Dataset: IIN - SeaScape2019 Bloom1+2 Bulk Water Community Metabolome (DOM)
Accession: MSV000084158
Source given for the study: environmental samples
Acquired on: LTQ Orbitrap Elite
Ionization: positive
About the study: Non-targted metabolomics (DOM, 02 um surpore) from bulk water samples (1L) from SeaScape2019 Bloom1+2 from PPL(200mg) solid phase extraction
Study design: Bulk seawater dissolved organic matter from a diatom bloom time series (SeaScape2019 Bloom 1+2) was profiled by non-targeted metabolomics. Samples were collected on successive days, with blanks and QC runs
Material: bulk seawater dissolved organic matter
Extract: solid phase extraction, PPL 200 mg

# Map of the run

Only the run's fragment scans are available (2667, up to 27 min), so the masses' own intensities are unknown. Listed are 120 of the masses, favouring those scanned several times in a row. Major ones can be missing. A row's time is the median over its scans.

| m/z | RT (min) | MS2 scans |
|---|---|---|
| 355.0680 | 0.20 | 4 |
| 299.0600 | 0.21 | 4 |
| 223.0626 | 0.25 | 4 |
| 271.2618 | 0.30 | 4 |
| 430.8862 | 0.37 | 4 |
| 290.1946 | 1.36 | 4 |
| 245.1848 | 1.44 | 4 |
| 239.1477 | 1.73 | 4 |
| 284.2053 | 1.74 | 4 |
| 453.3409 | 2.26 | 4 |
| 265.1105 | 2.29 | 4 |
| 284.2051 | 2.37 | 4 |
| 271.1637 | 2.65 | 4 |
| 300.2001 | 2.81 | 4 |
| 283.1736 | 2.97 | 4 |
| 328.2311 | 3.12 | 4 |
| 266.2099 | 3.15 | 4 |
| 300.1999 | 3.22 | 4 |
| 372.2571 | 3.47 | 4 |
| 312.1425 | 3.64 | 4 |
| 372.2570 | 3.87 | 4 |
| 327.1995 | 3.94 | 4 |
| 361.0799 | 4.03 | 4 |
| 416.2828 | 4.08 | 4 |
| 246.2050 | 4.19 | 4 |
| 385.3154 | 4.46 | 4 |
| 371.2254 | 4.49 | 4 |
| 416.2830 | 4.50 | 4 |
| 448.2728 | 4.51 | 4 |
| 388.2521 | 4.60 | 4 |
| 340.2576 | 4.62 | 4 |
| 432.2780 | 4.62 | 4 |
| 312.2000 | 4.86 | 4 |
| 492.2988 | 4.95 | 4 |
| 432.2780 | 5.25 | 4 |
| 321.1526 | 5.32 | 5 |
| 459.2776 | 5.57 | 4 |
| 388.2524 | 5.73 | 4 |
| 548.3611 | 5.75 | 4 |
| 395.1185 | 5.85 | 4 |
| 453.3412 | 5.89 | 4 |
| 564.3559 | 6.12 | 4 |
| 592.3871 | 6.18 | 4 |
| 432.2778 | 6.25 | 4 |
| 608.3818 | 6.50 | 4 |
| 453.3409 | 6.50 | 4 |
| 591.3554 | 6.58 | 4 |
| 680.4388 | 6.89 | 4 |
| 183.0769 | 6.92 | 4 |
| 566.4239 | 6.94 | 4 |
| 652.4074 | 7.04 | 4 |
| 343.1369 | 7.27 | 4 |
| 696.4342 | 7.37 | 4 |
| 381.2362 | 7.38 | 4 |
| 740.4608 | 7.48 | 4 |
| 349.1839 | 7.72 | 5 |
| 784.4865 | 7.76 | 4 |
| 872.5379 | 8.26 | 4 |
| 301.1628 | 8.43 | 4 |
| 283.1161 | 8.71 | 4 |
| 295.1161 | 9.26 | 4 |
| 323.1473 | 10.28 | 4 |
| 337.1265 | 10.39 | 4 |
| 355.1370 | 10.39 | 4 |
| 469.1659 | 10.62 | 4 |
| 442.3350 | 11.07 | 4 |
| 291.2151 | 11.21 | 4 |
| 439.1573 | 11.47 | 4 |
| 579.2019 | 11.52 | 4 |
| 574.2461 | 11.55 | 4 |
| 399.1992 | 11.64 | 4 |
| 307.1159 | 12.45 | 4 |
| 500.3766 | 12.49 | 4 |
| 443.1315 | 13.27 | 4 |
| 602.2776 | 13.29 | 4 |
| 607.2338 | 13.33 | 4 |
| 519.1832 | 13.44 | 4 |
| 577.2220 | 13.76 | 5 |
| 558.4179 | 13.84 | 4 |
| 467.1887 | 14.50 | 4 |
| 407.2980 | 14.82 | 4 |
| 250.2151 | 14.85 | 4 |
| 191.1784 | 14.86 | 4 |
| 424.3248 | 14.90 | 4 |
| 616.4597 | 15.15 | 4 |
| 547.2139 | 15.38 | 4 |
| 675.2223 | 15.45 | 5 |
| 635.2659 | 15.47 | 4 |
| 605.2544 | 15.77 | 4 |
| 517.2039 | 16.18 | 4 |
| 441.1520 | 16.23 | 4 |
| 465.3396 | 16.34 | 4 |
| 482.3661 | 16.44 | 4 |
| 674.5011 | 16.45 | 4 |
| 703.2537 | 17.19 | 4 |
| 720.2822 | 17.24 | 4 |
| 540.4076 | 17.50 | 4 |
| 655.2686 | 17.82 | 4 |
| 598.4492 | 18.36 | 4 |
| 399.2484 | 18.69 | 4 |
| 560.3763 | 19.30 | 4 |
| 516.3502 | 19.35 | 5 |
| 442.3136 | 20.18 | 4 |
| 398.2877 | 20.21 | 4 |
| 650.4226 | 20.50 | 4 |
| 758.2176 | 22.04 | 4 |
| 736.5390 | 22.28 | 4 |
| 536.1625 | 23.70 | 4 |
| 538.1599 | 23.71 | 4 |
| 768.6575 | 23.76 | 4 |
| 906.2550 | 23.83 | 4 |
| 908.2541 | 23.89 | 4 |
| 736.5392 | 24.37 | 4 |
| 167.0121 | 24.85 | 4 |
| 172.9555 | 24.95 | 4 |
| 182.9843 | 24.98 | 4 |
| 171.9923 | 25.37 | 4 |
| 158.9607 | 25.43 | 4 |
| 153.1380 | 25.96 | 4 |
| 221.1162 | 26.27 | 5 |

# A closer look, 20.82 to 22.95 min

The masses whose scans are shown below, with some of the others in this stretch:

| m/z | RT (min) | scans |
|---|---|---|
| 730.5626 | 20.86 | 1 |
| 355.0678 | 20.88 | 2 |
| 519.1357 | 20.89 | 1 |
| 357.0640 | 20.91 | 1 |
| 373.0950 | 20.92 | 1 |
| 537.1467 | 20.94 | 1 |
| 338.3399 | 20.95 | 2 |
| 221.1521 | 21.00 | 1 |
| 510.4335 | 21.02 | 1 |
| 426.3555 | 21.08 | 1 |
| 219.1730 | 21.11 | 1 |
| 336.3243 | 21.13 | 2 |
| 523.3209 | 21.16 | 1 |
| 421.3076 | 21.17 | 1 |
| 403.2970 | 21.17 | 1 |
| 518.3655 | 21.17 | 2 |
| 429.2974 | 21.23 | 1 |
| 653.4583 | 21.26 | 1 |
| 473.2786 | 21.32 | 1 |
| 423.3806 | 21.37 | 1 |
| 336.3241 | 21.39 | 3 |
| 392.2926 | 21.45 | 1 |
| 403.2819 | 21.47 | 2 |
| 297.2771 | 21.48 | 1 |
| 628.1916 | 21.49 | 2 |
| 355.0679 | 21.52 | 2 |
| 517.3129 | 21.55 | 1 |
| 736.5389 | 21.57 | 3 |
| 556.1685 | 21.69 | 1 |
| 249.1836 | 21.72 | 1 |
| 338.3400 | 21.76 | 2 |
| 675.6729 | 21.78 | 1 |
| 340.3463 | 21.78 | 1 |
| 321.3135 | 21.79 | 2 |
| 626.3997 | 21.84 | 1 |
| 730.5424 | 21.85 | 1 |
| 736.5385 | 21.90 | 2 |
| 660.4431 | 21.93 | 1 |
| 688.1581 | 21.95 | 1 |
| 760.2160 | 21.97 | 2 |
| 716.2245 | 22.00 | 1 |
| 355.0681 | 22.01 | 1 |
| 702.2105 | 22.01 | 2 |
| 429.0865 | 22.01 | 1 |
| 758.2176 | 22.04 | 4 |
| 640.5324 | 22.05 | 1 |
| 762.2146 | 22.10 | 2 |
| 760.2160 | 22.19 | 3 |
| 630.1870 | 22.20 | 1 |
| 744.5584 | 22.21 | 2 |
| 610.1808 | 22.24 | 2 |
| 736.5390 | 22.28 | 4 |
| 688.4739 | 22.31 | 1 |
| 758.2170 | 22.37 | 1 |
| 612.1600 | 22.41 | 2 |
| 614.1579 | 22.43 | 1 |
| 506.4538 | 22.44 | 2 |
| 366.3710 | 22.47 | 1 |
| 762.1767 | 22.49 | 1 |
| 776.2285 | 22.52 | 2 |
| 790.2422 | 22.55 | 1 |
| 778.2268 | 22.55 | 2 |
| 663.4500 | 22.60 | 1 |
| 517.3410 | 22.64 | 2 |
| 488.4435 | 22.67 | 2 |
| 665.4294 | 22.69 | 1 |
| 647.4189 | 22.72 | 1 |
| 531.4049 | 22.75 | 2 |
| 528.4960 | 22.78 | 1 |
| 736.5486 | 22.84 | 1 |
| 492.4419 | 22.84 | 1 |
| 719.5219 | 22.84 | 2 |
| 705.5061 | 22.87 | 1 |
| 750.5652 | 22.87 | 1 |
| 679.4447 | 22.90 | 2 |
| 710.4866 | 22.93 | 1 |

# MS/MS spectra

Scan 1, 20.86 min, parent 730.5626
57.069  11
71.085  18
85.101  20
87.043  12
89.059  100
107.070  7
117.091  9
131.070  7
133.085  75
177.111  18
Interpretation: Tentatively CCCCCCCCCCCCCCCOCCOCCOCCOCCOCCOCCOCCOCCOCCOCCOCCO or a related isomer (C37H76O12, [M+NH4]+).
Peak formulas, by exact mass: 177.111 C8H17O4+ | 133.085 C6H13O3+ | 131.070 C6H11O3+ | 117.091 C6H13O2+ | 107.070 C4H11O3+ | 89.059 C4H9O2+ | 87.043 C4H7O2+ | 85.101 C6H13+ | 71.085 C5H11+ | 57.069 C4H9+

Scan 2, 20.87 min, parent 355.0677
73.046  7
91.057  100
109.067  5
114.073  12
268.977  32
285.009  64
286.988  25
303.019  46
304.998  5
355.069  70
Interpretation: Reads as siloxane background ion. This scan alone may not settle the call.

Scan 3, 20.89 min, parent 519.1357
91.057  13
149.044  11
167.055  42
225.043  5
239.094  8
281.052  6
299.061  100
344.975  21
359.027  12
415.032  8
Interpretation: Reads as siloxane background ion.

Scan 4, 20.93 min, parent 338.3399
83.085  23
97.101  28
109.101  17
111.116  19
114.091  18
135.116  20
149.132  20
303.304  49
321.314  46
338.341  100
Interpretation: C22H44NO+; most likely C22H43NO as [M+H]+. No structure assigned.
Peak formulas, by exact mass: 338.341 C22H44NO+ precursor | 321.314 C22H41O+ loss of NH3 | 303.304 C22H39+ loss of H2O + NH3 | 149.132 C11H17+ | 135.116 C10H15+ | 114.091 C6H12NO+ | 111.116 C8H15+ | 109.101 C8H13+ | 97.101 C7H13+ | 83.085 C6H11+

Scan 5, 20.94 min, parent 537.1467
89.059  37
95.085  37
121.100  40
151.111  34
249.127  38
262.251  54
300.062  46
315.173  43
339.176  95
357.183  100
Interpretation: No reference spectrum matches. No confident formula. Small ions: 151.111 C10H15O+, 95.085 C7H11+, 89.059 C4H9O2+.

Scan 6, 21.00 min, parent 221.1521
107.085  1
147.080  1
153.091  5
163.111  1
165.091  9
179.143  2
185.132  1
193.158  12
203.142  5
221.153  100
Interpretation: Ion formula C14H21O2+; adduct and structure open.
Peak formulas, by exact mass: 221.153 C14H21O2+ precursor | 203.142 C14H19O+ loss of H2O | 193.158 C13H21O+ loss of CO | 185.132 C14H17+ loss of 2 H2O | 179.143 C12H19O+ loss of C2H2O | 165.091 C10H13O2+ loss of C4H8 | 163.111 C11H15O+ loss of C3H6O | 153.091 C9H13O2+ loss of C5H8 | 147.080 C10H11O+ loss of C4H10O | 107.085 C8H11+

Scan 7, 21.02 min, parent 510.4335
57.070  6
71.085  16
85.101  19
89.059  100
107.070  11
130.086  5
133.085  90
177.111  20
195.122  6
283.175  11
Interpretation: Tentatively CCCCCCCCCCCCCCCOCCOCCOCCOCCOCCOCCO or a related isomer (C27H56O7, [M+NH4]+). Likely class: Organooxygen compounds.
Peak formulas, by exact mass: 283.175 C12H27O7+ | 195.122 C8H19O5+ | 107.070 C4H11O3+ | 85.101 C6H13+ | 71.085 C5H11+ | 57.070 C4H9+

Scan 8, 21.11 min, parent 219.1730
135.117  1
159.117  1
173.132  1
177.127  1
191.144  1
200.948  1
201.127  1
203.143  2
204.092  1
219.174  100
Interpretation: Ion formula C15H23O+; adduct and structure open.
Peak formulas, by exact mass: 219.174 C15H23O+ precursor | 203.143 C14H19O+ loss of CH4 | 177.127 C12H17O+ loss of C3H6 | 173.132 C13H17+ loss of C2H6O | 159.117 C12H15+ loss of C3H8O | 135.117 C10H15+ loss of C5H8O

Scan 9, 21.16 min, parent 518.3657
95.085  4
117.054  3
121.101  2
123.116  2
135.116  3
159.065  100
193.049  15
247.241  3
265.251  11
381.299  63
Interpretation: C27H52NO8+; most likely C27H48O8 as [M+NH4]+. No structure assigned.
Structure candidates for C27H48O8 [M+NH4]+, most likely first: 2,3-diacetyloxypropyl 12-acetyloxyoctadecanoate, CCCCCCC(CCCCCCCCCCC(=O)OCC(COC(C)=O)OC(C)=O)OC(C)=O, p=0.45 | 1,3-diacetyloxypropan-2-yl 12-acetyloxyoctadecanoate, CCCCCCC(CCCCCCCCCCC(=O)OC(COC(C)=O)COC(C)=O)OC(C)=O, p=0.07 | CCCCCCCC(CCCCCCCCCC(=O)OCC(COC(C)=O)OC(C)=O)OC(C)=O, p=0.06 | 2,3-diacetyloxypropyl 9-acetyloxyoctadecanoate, CCCCCCCCCC(CCCCCCCC(=O)OCC(COC(C)=O)OC(C)=O)OC(C)=O, p=0.04 | 1,3-diacetyloxypropan-2-yl 10-acetyloxyoctadecanoate, CCCCCCCCC(CCCCCCCCC(=O)OC(COC(C)=O)COC(C)=O)OC(C)=O, p=0.03 | none of these, p=0.35
Peak formulas, by exact mass: 381.299 C23H41O4+ | 265.251 C18H33O+ | 193.049 C10H9O4+ | 159.065 C7H11O4+

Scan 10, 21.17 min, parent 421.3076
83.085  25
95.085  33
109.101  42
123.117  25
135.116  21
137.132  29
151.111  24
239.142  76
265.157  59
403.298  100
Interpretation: Ion formula C29H41O2+; adduct and structure open.
Peak formulas, by exact mass: 403.298 C29H39O+ loss of H2O | 265.157 C19H21O+ | 239.142 C17H19O+ | 151.111 C10H15O+ | 137.132 C10H17+ | 135.116 C10H15+ | 123.117 C9H15+ | 109.101 C8H13+ | 95.085 C7H11+ | 83.085 C6H11+

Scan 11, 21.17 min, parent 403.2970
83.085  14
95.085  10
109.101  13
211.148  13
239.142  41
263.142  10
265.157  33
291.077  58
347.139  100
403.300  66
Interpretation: Ion formula C29H39O+; adduct and structure open. Another ion of the same compound would help confirm this.

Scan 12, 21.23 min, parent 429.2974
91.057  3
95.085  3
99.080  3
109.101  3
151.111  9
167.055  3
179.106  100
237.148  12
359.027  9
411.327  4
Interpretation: Tentative composition C27H41O4+.
Peak formulas, by exact mass: 237.148 C14H21O3+ | 179.106 C11H15O2+ | 151.111 C10H15O+

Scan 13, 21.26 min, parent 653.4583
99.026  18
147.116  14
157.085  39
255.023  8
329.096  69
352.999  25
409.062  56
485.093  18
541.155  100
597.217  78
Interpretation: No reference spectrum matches. No confident formula. Small ions: 157.085 C8H13O3+, 147.116 C11H15+.

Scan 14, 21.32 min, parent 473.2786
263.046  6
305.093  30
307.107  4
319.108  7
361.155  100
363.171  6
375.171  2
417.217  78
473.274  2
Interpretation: C28H42O4P+; most likely C28H41O4P as [M+H]+. No structure assigned.
Structure candidates for C28H41O4P [M+H]+, most likely first: CC(C)(C)c1cc2c(c(C(C)(C)C)c1)OP(=O)(O)Oc1c-2cc(C(C)(C)C)cc1C(C)(C)C, p=0.49 | CCCc1cc2c(c(C(C)(C)C)c1)OP(=O)(O)Oc1c(cc(CCC)cc1C(C)(C)C)CC2, p=0.03 | none of these, p=0.48
Peak formulas, by exact mass: 417.217 C24H34O4P+ loss of C4H8 | 363.171 C20H28O4P+ | 361.155 C20H26O4P+ | 319.108 C17H20O4P+ | 305.093 C16H18O4P+ | 263.046 C13H12O4P+

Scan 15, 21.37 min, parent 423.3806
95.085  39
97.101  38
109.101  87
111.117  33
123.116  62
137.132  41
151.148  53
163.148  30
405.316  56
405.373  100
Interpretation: C27H51O3+; most likely C27H50O3 as [M+H]+. No structure assigned.
Peak formulas, by exact mass: 163.148 C12H19+ | 151.148 C11H19+ | 137.132 C10H17+ | 123.116 C9H15+ | 111.117 C8H15+ | 109.101 C8H13+ | 97.101 C7H13+ | 95.085 C7H11+

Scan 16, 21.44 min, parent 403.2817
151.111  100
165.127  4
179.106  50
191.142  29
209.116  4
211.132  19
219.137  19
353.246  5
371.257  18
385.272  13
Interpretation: Ion formula C25H39O4+; adduct and structure open.
Peak formulas, by exact mass: 385.272 C25H37O3+ loss of H2O | 371.257 C24H35O3+ loss of CH4O | 353.246 C24H33O2+ | 219.137 C14H19O2+ | 211.132 C12H19O3+ | 209.116 C12H17O3+ | 191.142 C13H19O+ | 179.106 C11H15O2+ | 151.111 C10H15O+

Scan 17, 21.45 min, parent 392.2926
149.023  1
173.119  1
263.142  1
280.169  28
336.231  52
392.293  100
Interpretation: C27H38NO+; most likely C27H37NO as [M+H]+. No structure assigned.
Peak formulas, by exact mass: 392.293 C27H38NO+ precursor | 336.231 C23H30NO+ loss of C4H8 | 280.169 C19H22NO+

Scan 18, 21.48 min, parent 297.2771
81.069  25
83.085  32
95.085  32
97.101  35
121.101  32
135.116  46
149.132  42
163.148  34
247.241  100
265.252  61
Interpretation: C19H37O2+; most likely C19H36O2 as [M+H]+. No structure assigned. Likely class: Fatty Acyls.
Peak formulas, by exact mass: 265.252 C18H33O+ loss of CH4O | 247.241 C18H31+ | 163.148 C12H19+ | 149.132 C11H17+ | 135.116 C10H15+ | 121.101 C9H13+ | 97.101 C7H13+ | 95.085 C7H11+ | 83.085 C6H11+ | 81.069 C6H9+

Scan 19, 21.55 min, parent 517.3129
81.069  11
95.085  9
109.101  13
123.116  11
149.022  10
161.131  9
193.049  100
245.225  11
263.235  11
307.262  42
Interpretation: Ion formula C30H45O7+; adduct and structure open.
Peak formulas, by exact mass: 307.262 C20H35O2+ | 245.225 C18H29+ | 193.049 C10H9O4+ | 161.131 C12H17+ | 149.022 C8H5O3+ | 123.116 C9H15+ | 109.101 C8H13+ | 95.085 C7H11+ | 81.069 C6H9+

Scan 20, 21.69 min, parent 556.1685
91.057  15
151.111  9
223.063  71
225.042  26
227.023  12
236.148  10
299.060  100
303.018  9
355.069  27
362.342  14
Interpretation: Reads as siloxane background ion.

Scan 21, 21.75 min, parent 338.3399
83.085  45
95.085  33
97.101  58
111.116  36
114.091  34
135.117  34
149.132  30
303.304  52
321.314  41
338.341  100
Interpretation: Ion formula C22H44NO+; adduct and structure open. Possibly formed in the source.
Peak formulas, by exact mass: 338.341 C22H44NO+ precursor | 321.314 C22H41O+ loss of NH3 | 303.304 C22H39+ loss of H2O + NH3 | 149.132 C11H17+ | 135.117 C10H15+ | 114.091 C6H12NO+ | 111.116 C8H15+ | 97.101 C7H13+ | 95.085 C7H11+ | 83.085 C6H11+

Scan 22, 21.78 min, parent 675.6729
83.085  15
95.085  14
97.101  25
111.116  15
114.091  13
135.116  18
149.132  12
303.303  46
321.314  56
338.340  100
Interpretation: Ion formula C44H87N2O2+; adduct and structure open.
Peak formulas, by exact mass: 338.340 C22H44NO+ | 321.314 C22H41O+ | 303.303 C22H39+ | 149.132 C11H17+ | 135.116 C10H15+ | 114.091 C6H12NO+ | 111.116 C8H15+ | 97.101 C7H13+ | 95.085 C7H11+ | 83.085 C6H11+

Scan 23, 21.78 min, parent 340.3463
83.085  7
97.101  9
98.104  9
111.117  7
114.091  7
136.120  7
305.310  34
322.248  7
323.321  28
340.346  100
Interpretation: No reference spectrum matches. No confident formula. Losses from the precursor: NH3 to 323.321, H2O + NH3 to 305.310. Small ions: 114.091 C6H12NO+, 111.117 C8H15+, 97.101 C7H13+, 83.085 C6H11+.

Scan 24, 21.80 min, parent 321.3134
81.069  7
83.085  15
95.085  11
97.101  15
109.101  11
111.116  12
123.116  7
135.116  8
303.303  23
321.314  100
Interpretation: Ion formula C22H41O+; adduct and structure open. Likely class: Fatty Acyls. Possibly formed in the source.
Peak formulas, by exact mass: 321.314 C22H41O+ precursor | 303.303 C22H39+ loss of H2O | 135.116 C10H15+ | 123.116 C9H15+ | 111.116 C8H15+ | 109.101 C8H13+ | 97.101 C7H13+ | 95.085 C7H11+ | 83.085 C6H11+ | 81.069 C6H9+

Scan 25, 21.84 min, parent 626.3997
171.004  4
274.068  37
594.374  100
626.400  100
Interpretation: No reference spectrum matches. Formula candidates: C30H61NO10P+, score 0.59; C35H57NNaO7+, score 0.10. Top candidate: [M+H]+ of C30H60NO10P. Under C30H61NO10P+: fragments: 594.374 C29H57NO9P+, 274.068 C7H17NO8P+. Losses from the precursor: CH4O to 594.374.

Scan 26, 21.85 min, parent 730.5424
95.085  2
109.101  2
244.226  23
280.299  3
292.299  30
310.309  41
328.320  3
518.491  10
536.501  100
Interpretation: C40H76NO10+; most likely C40H75NO10 as [M+H]+. No structure assigned. Likely class: Sphingolipids.
Structure candidates for C40H75NO10 [M+H]+, most likely first: CCCCCCC=CCCCCCCCCCC(O)C(COC1OC(C(=O)O)C(O)C(O)C1O)NC(=O)C(O)CCCCCCCCCCCC, p=0.45 | none of these, p=0.55
Peak formulas, by exact mass: 536.501 C34H66NO3+ | 518.491 C34H64NO2+ | 310.309 C20H40NO+ | 292.299 C20H38N+ | 244.226 C14H30NO2+

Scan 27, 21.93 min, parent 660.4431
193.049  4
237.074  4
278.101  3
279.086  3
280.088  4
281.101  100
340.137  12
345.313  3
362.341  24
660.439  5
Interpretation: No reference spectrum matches. Formula candidates: C38H62NO8+, score 0.82. Top candidate: [M+H]+ of C38H61NO8. Under C38H62NO8+: peaks explained: 362.341 C24H44NO+, 340.137 C16H22NO7+, 281.101 C14H17O6+, 193.049 C10H9O4+.

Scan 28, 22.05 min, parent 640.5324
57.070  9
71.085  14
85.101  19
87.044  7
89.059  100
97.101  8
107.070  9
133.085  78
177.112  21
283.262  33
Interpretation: Tentatively CCCCCCCCCCCCCCCCCCOCCOCCOCCOCCOCCOCCOCCOCCO or a related isomer (C34H70O9, [M+NH4]+).
Structure candidates for C34H70O9 [M+NH4]+, most likely first: CCCCCCCCCCCCCCCCCCOCCOCCOCCOCCOCCOCCOCCOCCO, p=0.37 | none of these, p=0.63
Peak formulas, by exact mass: 283.262 C18H35O2+ | 107.070 C4H11O3+ | 97.101 C7H13+ | 87.044 C4H7O2+ | 85.101 C6H13+ | 71.085 C5H11+ | 57.070 C4H9+

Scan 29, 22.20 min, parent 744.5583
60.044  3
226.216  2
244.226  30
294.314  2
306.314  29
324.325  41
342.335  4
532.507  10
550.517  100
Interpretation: C41H78NO10+; most likely C41H77NO10 as [M+H]+. No structure assigned. Likely class: Sphingolipids.
Structure candidates for C41H77NO10 [M+H]+, most likely first: CCCCCCCCCCCCC(O)C(=O)NC(COC1OC(C(=O)O)C(O)C(O)C1O)C(O)CCCCCCCCCC1CC1CCCCCC, p=0.50 | none of these, p=0.50
Peak formulas, by exact mass: 550.517 C35H68NO3+ | 532.507 C35H66NO2+ | 342.335 C21H44NO2+ | 324.325 C21H42NO+ | 306.314 C21H40N+ | 244.226 C14H30NO2+

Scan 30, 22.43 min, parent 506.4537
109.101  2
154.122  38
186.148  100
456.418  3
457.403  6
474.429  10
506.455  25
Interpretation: Ion formula C32H60NO3+; adduct and structure open.
Peak formulas, by exact mass: 506.455 C32H60NO3+ precursor | 474.429 C31H56NO2+ loss of CH4O | 457.403 C31H53O2+ | 186.148 C10H20NO2+ | 154.122 C9H16NO+

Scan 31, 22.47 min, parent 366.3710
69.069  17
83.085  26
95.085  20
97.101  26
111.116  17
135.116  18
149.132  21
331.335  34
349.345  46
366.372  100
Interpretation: A weak lead: FA 24:1 amide, C24H47NO, [M+H]+.
Peak formulas, by exact mass: 366.372 C24H48NO+ precursor | 349.345 C24H45O+ loss of NH3 | 331.335 C24H43+ loss of H2O + NH3 | 149.132 C11H17+ | 135.116 C10H15+ | 111.116 C8H15+ | 97.101 C7H13+ | 95.085 C7H11+ | 83.085 C6H11+ | 69.069 C5H9+

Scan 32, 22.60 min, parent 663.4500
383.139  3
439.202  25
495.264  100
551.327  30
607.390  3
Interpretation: [M+H]+, C42H63O4P, c1cc(OP(=O)(Oc2ccc(C(C)(C)C)cc2C(C)(C)C)Oc2ccc(C(C)(C)C)cc2C(C)(C)C)c(C(C)(C)C)cc1C(C)(C)C, Tris(2,4-di-tert-butylphenyl)phosphate [level 2].
Peak formulas, by exact mass: 607.390 C38H56O4P+ loss of C4H8 | 551.327 C34H48O4P+ | 495.264 C30H40O4P+ | 439.202 C26H32O4P+ | 383.139 C22H24O4P+

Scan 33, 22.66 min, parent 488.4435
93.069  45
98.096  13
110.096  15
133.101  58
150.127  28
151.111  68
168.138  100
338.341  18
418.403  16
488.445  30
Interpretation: Ion formula C32H58NO2+; adduct and structure open.
Peak formulas, by exact mass: 488.445 C32H58NO2+ precursor | 418.403 C28H52NO+ loss of C4H6O | 338.341 C22H44NO+ | 168.138 C10H18NO+ | 151.111 C10H15O+ | 150.127 C10H16N+ | 133.101 C10H13+ | 110.096 C7H12N+ | 98.096 C6H12N+ | 93.069 C7H9+

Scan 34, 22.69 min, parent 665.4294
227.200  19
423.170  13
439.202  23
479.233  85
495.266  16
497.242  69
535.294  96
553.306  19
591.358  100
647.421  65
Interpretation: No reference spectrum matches. Formula candidates: C31H61N4O11+, score 0.19. Losses from the precursor: H2O to 647.421.

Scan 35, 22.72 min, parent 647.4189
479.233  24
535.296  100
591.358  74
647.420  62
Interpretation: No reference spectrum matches. Formula candidates: C30H63O14+, score 0.88. Top candidate: [M+H]+ of C30H62O14. Under C30H63O14+: peaks explained: 591.358 C26H55O14+, 535.296 C22H47O14+, 479.233 C18H39O14+. Losses from the precursor: C4H8 to 591.358.

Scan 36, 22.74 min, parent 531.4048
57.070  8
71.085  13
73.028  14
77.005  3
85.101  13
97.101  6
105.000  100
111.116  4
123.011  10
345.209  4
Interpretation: [M+H]+ of C30H58O5S; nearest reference CCCCCCCCCCCCOC(=O)CCSCCC(=O)OCCCCCCC(O)CCCCC, or a close isomer. Chain, branch and double-bond positions are not determined.
Peak formulas, by exact mass: 345.209 C18H33O4S+ | 123.011 C3H7O3S+ | 111.116 C8H15+ | 105.000 C3H5O2S+ | 97.101 C7H13+ | 85.101 C6H13+ | 77.005 C2H5OS+ | 73.028 C3H5O2+ | 71.085 C5H11+

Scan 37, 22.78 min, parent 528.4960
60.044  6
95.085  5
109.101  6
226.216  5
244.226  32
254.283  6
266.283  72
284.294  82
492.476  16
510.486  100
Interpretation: C32H66NO4+; most likely C32H65NO4 as [M+H]+. No structure assigned. Likely class: Sphingolipids.
Peak formulas, by exact mass: 510.486 C32H64NO3+ loss of H2O | 492.476 C32H62NO2+ loss of 2 H2O | 284.294 C18H38NO+ | 266.283 C18H36N+ | 254.283 C17H36N+ | 244.226 C14H30NO2+ | 226.216 C14H28NO+ | 109.101 C8H13+ | 95.085 C7H11+ | 60.044 C2H6NO+

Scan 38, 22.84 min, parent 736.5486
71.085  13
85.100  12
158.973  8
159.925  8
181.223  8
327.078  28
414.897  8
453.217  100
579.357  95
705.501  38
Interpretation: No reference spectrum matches. No confident formula. Small ions: 85.100 C6H13+, 71.085 C5H11+.

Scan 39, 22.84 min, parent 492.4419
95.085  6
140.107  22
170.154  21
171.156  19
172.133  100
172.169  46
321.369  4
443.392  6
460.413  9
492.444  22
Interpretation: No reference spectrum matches. No confident formula. Small ions: 172.169 C10H22NO+, 172.133 C9H18NO2+, 140.107 C8H14NO+, 95.085 C7H11+.

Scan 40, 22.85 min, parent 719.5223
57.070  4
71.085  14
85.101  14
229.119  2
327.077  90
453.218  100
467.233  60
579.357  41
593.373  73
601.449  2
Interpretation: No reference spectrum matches. No confident formula. Small ions: 85.101 C6H13+, 71.085 C5H11+.

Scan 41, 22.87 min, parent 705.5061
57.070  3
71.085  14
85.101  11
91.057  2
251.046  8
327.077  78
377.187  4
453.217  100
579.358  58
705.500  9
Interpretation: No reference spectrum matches. Formula candidates: C37H75N2O6P2+, score 0.09. Small ions: 85.101 C6H13+, 71.085 C5H11+.

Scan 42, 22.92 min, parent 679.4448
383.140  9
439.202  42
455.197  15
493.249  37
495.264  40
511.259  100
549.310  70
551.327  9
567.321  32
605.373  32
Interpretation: Tentative composition C42H64O5P+.
Structure candidates for C42H63O5P [M+H]+, most likely first: CC(C)(C)c1ccc(OP(=O)(Oc2ccc(C(C)(C)C)cc2C(C)(C)C)Oc2ccc(C(C)(C)CO)cc2C(C)(C)C)c(C(C)(C)C)c1 (in silico), p=0.14 | none of these, p=0.86
Peak formulas, by exact mass: 605.373 C38H54O4P+ loss of C4H10O | 567.321 C34H48O5P+ | 551.327 C34H48O4P+ | 549.310 C34H46O4P+ | 511.259 C30H40O5P+ | 495.264 C30H40O4P+ | 493.249 C30H38O4P+ | 455.197 C26H32O5P+ | 439.202 C26H32O4P+ | 383.140 C22H24O4P+

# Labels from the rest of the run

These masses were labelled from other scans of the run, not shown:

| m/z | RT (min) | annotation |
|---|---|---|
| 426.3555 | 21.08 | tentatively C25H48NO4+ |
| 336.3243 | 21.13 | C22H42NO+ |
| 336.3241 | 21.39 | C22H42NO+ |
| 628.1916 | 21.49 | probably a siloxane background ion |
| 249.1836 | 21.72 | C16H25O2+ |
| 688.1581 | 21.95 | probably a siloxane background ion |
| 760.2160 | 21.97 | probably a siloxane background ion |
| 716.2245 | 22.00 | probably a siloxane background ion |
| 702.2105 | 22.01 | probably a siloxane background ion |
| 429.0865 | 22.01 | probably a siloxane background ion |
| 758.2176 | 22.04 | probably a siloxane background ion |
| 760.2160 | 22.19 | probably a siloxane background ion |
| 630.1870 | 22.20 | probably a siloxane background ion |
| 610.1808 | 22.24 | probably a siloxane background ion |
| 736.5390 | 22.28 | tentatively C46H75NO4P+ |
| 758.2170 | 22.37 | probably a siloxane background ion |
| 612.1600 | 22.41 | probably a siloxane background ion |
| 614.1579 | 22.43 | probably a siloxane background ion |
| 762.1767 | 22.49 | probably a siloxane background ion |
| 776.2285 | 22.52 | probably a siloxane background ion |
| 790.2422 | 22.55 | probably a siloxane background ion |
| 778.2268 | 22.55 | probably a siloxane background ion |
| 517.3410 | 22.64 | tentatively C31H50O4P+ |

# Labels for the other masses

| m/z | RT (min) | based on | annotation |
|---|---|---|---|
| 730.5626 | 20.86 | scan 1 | tentatively CCCCCCCCCCCCCCCOCCOCCOCCOCCOCCOCCOCCOCCOCCOCCOCCO or an isomer, C37H76O12 [M+NH4]+, usually a lab contaminant |
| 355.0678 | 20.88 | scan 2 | probably a siloxane background ion |
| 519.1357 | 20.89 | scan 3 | probably a siloxane background ion |
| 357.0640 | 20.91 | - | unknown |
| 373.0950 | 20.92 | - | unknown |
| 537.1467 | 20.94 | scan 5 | unknown |
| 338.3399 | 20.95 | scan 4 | probably C22H43NO [M+H]+ |
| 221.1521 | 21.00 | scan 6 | C14H21O2+ |
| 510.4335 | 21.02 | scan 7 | tentatively CCCCCCCCCCCCCCCOCCOCCOCCOCCOCCOCCO or an isomer, C27H56O7 [M+NH4]+, usually a lab contaminant |
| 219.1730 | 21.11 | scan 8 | C15H23O+ |
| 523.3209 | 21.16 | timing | probably [M+Na]+ of the molecule that gives 518.3655 (C27H48O8) |
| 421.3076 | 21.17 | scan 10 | C29H41O2+ |
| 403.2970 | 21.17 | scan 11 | probably C29H39O+ |
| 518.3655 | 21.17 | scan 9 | probably C27H48O8 [M+NH4]+ |
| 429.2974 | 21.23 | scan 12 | tentatively C27H41O4+ |
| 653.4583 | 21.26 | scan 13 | unknown |
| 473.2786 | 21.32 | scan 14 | probably C28H41O4P [M+H]+ |
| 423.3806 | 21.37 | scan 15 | probably C27H50O3 [M+H]+ |
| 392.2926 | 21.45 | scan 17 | probably C27H37NO [M+H]+ |
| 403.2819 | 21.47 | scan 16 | C25H39O4+ |
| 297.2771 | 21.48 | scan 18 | probably C19H36O2 [M+H]+ |
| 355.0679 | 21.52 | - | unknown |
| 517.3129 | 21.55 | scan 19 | C30H45O7+ |
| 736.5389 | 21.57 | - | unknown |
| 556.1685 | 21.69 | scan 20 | probably a siloxane background ion |
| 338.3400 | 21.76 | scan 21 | C22H44NO+ |
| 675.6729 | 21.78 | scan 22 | C44H87N2O2+ |
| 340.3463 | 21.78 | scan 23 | unknown |
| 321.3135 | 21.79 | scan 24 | C22H41O+ |
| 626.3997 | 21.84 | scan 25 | unknown |
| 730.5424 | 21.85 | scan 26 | probably C40H75NO10 [M+H]+ |
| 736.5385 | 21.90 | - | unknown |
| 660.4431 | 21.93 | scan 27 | unknown |
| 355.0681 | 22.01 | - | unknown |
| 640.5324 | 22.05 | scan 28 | tentatively CCCCCCCCCCCCCCCCCCOCCOCCOCCOCCOCCOCCOCCOCCO or an isomer, C34H70O9 [M+NH4]+, usually a lab contaminant |
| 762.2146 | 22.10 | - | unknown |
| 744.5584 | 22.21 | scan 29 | probably C41H77NO10 [M+H]+ |
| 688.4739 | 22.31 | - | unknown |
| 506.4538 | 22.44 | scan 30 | C32H60NO3+ |
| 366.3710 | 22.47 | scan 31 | tentatively FA 24:1 amide, C24H47NO [M+H]+, usually a lab contaminant |
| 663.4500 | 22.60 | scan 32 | putatively Tris(2,4-di-tert-butylphenyl)phosphate, C42H63O4P [M+H]+, usually a lab contaminant |
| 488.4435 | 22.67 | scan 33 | C32H58NO2+ |
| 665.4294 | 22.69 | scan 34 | unknown |
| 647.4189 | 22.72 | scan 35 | unknown |
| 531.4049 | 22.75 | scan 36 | tentatively CCCCCCCCCCCCOC(=O)CCSCCC(=O)OCCCCCCC(O)CCCCC or an isomer, C30H58O5S [M+H]+, usually a lab contaminant |
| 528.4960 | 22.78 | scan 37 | probably C32H65NO4 [M+H]+ |
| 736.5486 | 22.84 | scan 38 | unknown |
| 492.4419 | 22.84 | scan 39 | unknown |
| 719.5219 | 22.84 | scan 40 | unknown |
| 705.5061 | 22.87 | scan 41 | unknown |
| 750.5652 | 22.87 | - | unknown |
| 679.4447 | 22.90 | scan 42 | tentatively C42H64O5P+ |
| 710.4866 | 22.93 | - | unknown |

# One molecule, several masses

- At 21.17 min, 2 masses probably come from one molecule, C27H48O8: 518.3655 [M+NH4]+ and 523.3209 [M+Na]+.